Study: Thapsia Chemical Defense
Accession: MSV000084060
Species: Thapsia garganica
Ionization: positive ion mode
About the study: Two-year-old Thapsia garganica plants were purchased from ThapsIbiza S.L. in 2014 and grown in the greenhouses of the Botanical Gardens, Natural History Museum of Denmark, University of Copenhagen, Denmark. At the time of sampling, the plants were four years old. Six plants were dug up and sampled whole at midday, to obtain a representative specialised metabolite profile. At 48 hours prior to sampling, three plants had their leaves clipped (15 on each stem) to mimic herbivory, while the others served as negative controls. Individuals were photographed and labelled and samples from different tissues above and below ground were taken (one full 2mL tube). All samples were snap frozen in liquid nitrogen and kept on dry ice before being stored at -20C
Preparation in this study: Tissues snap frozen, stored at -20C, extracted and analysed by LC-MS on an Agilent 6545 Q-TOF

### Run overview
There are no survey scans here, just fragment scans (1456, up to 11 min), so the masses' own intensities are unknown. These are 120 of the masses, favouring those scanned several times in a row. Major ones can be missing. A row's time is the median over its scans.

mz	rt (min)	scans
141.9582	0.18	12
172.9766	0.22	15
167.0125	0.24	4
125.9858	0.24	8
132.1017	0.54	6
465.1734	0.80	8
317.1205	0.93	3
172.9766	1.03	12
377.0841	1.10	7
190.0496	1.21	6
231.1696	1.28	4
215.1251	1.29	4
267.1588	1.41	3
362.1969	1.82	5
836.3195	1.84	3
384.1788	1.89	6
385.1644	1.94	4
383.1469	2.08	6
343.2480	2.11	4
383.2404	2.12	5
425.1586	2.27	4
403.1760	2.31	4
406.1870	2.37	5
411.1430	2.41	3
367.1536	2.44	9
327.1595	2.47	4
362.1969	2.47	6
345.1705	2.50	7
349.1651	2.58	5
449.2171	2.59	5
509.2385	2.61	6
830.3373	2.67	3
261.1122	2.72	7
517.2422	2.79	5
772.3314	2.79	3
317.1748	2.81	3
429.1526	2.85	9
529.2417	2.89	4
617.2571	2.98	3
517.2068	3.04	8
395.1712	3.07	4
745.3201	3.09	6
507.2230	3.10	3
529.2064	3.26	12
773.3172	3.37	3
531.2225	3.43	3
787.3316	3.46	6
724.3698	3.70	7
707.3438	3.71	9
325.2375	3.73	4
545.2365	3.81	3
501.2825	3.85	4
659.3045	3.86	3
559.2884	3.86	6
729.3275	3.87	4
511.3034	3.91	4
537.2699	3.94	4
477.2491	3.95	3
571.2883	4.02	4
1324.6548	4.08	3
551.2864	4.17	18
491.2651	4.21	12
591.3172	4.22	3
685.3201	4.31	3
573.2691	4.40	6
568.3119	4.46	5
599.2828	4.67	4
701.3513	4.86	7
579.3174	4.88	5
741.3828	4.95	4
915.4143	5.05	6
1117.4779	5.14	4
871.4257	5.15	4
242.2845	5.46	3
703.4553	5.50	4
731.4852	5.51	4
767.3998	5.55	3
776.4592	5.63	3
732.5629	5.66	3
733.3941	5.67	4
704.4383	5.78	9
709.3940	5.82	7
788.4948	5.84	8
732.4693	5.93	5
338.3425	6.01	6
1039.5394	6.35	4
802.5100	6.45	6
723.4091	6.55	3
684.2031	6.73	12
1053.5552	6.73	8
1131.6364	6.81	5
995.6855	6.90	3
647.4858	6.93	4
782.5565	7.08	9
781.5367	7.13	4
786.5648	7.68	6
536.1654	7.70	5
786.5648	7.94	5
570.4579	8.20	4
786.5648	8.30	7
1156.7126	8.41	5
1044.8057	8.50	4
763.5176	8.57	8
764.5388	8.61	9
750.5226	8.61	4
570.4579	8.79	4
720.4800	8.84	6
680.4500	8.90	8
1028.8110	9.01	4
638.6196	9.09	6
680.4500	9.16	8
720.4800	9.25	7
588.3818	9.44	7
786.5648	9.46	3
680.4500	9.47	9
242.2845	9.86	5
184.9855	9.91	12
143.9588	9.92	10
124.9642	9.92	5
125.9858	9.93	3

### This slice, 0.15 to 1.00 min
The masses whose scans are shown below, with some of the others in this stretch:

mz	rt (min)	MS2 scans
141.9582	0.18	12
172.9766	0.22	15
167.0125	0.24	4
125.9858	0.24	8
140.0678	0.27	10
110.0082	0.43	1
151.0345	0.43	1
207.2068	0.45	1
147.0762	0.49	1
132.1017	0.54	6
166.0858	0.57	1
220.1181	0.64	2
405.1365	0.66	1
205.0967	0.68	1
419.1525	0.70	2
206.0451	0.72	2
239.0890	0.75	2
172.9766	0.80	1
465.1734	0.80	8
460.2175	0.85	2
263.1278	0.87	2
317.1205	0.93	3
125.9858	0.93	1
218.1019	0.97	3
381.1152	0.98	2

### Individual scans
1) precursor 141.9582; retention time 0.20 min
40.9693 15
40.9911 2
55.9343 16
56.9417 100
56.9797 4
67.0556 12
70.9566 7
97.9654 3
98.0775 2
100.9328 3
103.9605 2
Reads as inorganic or metal-containing ion. Confidence 0.80.

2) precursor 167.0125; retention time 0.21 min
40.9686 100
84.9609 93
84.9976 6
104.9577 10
Reads as inorganic or metal-containing ion. Confidence 0.80.

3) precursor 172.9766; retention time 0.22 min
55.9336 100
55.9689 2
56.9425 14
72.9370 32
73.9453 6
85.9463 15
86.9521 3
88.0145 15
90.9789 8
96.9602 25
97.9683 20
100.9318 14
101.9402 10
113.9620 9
Reads as inorganic or metal-containing ion. Confidence 0.80.

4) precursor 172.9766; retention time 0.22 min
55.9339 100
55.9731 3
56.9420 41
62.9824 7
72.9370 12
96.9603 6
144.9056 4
Reads as inorganic or metal-containing ion. Confidence 0.80.

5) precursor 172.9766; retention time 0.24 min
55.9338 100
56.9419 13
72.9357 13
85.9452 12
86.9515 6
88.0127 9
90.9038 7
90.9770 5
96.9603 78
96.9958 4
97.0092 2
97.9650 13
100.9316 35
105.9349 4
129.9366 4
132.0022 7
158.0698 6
Reads as inorganic or metal-containing ion. Confidence 0.80.

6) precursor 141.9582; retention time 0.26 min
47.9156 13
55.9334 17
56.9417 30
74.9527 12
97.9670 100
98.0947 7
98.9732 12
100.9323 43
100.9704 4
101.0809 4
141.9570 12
Reads as inorganic or metal-containing ion. Confidence 0.80.

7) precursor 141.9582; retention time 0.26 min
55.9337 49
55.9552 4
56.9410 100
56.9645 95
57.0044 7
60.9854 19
Reads as inorganic or metal-containing ion. This scan alone may not settle the call. Confidence 0.74.

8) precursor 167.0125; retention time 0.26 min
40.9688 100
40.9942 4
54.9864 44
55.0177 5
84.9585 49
Reads as inorganic or metal-containing ion. This scan alone may not settle the call. Confidence 0.77.

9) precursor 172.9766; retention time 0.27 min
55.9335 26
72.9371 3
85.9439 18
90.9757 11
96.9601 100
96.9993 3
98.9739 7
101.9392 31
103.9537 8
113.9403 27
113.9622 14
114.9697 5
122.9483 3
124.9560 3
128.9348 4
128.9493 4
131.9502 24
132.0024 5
Reads as inorganic or metal-containing ion. Confidence 0.80.

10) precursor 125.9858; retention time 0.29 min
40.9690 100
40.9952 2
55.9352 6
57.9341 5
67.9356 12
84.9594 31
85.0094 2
Reads as inorganic or metal-containing ion. Confidence 0.80.

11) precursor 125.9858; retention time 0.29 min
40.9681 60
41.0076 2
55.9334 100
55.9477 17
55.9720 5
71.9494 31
Reads as inorganic or metal-containing ion. This scan alone may not settle the call. Confidence 0.54.

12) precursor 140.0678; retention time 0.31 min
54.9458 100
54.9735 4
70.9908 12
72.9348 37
The ion is C5H11NNaO2+. Another ion of the same compound would help confirm this. Much of the strong signal is not assigned to this ion.

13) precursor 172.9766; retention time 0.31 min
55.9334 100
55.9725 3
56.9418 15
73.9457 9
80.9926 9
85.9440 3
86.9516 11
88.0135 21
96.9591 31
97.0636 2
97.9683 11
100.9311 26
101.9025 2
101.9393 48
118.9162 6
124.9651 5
Reads as inorganic or metal-containing ion. Confidence 0.80.

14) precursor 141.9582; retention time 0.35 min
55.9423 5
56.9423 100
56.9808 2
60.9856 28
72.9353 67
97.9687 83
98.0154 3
Reads as inorganic or metal-containing ion. Confidence 0.80.

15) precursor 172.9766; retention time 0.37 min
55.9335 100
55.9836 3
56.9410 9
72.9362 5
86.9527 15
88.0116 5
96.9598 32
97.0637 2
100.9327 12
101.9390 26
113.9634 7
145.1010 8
Reads as inorganic or metal-containing ion. Confidence 0.80.

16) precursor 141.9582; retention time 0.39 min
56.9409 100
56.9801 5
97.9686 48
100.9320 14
Reads as inorganic or metal-containing ion. Confidence 0.80.

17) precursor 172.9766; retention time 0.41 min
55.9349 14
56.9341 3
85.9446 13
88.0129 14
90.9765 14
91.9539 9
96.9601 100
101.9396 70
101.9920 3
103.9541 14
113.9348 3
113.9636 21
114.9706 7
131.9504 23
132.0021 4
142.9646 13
Reads as inorganic or metal-containing ion. Confidence 0.80.

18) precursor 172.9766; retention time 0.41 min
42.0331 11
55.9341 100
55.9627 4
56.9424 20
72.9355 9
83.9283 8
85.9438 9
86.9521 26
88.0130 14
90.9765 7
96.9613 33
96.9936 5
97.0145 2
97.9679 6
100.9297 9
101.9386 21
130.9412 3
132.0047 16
Reads as inorganic or metal-containing ion. Confidence 0.80.

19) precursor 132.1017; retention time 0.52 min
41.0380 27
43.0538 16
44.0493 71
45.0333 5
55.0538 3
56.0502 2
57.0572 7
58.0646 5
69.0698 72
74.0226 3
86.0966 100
[M+H]+ of C6H13NO2; a weak lead is Leucine, CC(C)CC(N)C(=O)O or something close to it. Confidence 0.63. Likely class: Carboxylic acids and derivatives.
Peak assignments: 86.0966 C5H12N+ (CH2O2 lost); 69.0698 C5H9+ (CH5NO2 lost); 58.0646 C3H8N+ (C3H6O2 lost); 45.0333 C2H5O+ (C4H9NO lost); 44.0493 C2H6N+ (C4H8O2 lost); 43.0538 C3H7+ (C3H7NO2 lost); 41.0380 C3H5+ (C3H9NO2 lost)

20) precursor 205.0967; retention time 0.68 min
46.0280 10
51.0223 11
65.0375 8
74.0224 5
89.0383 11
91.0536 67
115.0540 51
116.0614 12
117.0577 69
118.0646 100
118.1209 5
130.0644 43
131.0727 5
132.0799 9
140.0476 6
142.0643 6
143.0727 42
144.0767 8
C11H13N2O2+; most likely C11H12N2O2 as [M+H]+. No structure assigned. Confidence 0.96.
Peak assignments: 143.0727 C10H9N+•; 142.0643 C10H8N+ (CH5NO2 lost); 132.0799 C9H10N+ (C2H3NO2 lost); 130.0644 C9H8N+ (C2H5NO2 lost); 118.0646 C8H8N+ (C3H5NO2 lost); 117.0577 C8H7N+•; 116.0614 C9H8+•; 115.0540 C9H7+ (C2H6N2O2 lost); 91.0536 C7H7+ (C4H6N2O2 lost); 89.0383 C7H5+ (C4H8N2O2 lost); 74.0224 C2H4NO2+ (C9H9N lost); 65.0375 C5H5+ (C6H8N2O2 lost); 51.0223 C4H3+ (C7H10N2O2 lost); 46.0280 CH4NO+ (C10H9NO lost)

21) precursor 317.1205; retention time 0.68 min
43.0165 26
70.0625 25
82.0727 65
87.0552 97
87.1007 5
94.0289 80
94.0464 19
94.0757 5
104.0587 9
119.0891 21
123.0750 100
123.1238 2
Ion formula probably C12H22NaO8+. This scan alone may not settle the call. Much of the strong signal is not assigned to this ion.

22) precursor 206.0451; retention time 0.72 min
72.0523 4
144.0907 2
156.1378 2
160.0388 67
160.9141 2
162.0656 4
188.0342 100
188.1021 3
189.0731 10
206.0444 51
C10H8NO4+; most likely C10H7NO4 as [M+H]+. No structure assigned. Confidence 0.88.
Ranked candidates for C10H7NO4 [M+H]+: xanthurenic acid, O=C(O)c1cc(O)c2cccc(O)c2n1 22%; O=C(O)c1cc(=O)[nH]c2ccc(O)cc12 5%; something else 73%
Peak assignments: 206.0444 precursor; 188.0342 C10H6NO3+ (H2O lost); 160.0388 C9H6NO2+ (CH2O2 lost)

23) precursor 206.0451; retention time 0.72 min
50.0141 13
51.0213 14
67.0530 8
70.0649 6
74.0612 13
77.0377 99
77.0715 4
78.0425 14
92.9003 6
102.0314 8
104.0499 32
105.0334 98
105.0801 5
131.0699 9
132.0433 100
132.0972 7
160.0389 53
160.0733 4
Formula C10H7NO4, ion [M+H]+. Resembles xanthurenic acid (c1ccc2c(=O)cc(C(=O)O)[nH]c2c1O) but not peak for peak; possibly an isomer. Class: Organoheterocyclic compounds / Quinolines and derivatives.
Peak assignments: 160.0389 C9H6NO2+ (CH2O2 lost); 132.0433 C8H6NO+ (C2H2O3 lost); 105.0334 C7H5O+ (C3H3NO3 lost); 104.0499 C7H6N+ (C3H2O4 lost); 77.0377 C6H5+ (C4H3NO4 lost)

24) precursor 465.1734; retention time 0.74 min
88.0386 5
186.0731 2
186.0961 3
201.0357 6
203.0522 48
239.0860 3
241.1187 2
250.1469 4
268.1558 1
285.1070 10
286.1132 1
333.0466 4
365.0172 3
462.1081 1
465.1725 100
Ion formula probably C21H30NaO10+. This scan alone may not settle the call. Confidence 0.79.
Peak assignments: 465.1725 precursor; 285.1070 C15H18NaO4+ (C6H12O6 lost); 239.0860 C19H11+; 203.0522 C6H12NaO6+; 201.0357 C6H10NaO6+

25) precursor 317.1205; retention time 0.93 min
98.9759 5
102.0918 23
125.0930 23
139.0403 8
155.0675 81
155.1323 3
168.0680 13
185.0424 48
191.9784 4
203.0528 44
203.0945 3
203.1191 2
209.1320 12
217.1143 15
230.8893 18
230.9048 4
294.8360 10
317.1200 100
The ion is C12H22NaO8+. Confidence 0.92.
Peak assignments: 317.1200 precursor; 185.0424 C6H10NaO5+ (C6H12O3 lost); 155.0675 C6H12NaO3+ (C6H10O5 lost); 125.0930 C6H14NaO+ (C6H8O7 lost)

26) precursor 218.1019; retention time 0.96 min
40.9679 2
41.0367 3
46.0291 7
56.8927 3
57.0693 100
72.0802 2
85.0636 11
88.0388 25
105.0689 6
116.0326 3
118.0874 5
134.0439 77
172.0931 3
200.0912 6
C9H16NO5+; most likely C9H15NO5 as [M+H]+. No structure assigned. Confidence 0.98. Likely class: Carboxylic acids and derivatives.
Peak assignments: 200.0912 C9H14NO4+ (H2O lost); 134.0439 C4H8NO4+ (C5H8O lost); 105.0689 C8H9+; 88.0388 C3H6NO2+ (C6H10O3 lost); 85.0636 C5H9O+ (C4H7NO4 lost); 57.0693 C4H9+ (C5H7NO5 lost); 46.0291 CH4NO+ (C8H12O4 lost)

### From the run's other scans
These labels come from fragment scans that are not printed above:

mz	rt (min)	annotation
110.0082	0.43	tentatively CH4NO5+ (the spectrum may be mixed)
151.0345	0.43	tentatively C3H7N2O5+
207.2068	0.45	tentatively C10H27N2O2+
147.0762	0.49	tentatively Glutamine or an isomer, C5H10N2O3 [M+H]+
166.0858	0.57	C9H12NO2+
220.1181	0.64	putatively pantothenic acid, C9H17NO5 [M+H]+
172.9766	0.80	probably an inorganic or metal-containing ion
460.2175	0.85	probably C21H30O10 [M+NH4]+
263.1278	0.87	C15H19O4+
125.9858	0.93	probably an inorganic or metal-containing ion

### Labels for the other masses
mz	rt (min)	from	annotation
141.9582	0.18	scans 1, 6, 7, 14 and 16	probably an inorganic or metal-containing ion
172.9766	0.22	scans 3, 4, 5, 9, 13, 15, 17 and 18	probably an inorganic or metal-containing ion
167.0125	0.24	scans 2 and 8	probably an inorganic or metal-containing ion
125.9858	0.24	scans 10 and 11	probably an inorganic or metal-containing ion
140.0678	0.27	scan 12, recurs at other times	probably C5H11NNaO2+ (the spectrum may be mixed) (perhaps background, or a peak's tail)
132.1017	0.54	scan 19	tentatively Leucine or an isomer, C6H13NO2 [M+H]+
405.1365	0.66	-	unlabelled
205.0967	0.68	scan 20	probably C11H12N2O2 [M+H]+
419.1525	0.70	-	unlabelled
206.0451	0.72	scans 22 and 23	tentatively xanthurenic acid or an isomer, C10H7NO4 [M+H]+
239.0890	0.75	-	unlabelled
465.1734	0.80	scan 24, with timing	probably [M+Na]+ of the molecule that gives 460.2175 (C21H30O10)
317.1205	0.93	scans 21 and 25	tentatively C12H22NaO8+ (the spectrum may be mixed)
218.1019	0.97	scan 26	probably C9H15NO5 [M+H]+
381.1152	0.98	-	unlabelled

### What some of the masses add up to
- At 0.85 min, 2 masses probably come from one molecule, C21H30O10: 460.2175 [M+NH4]+ and 465.1734 [M+Na]+.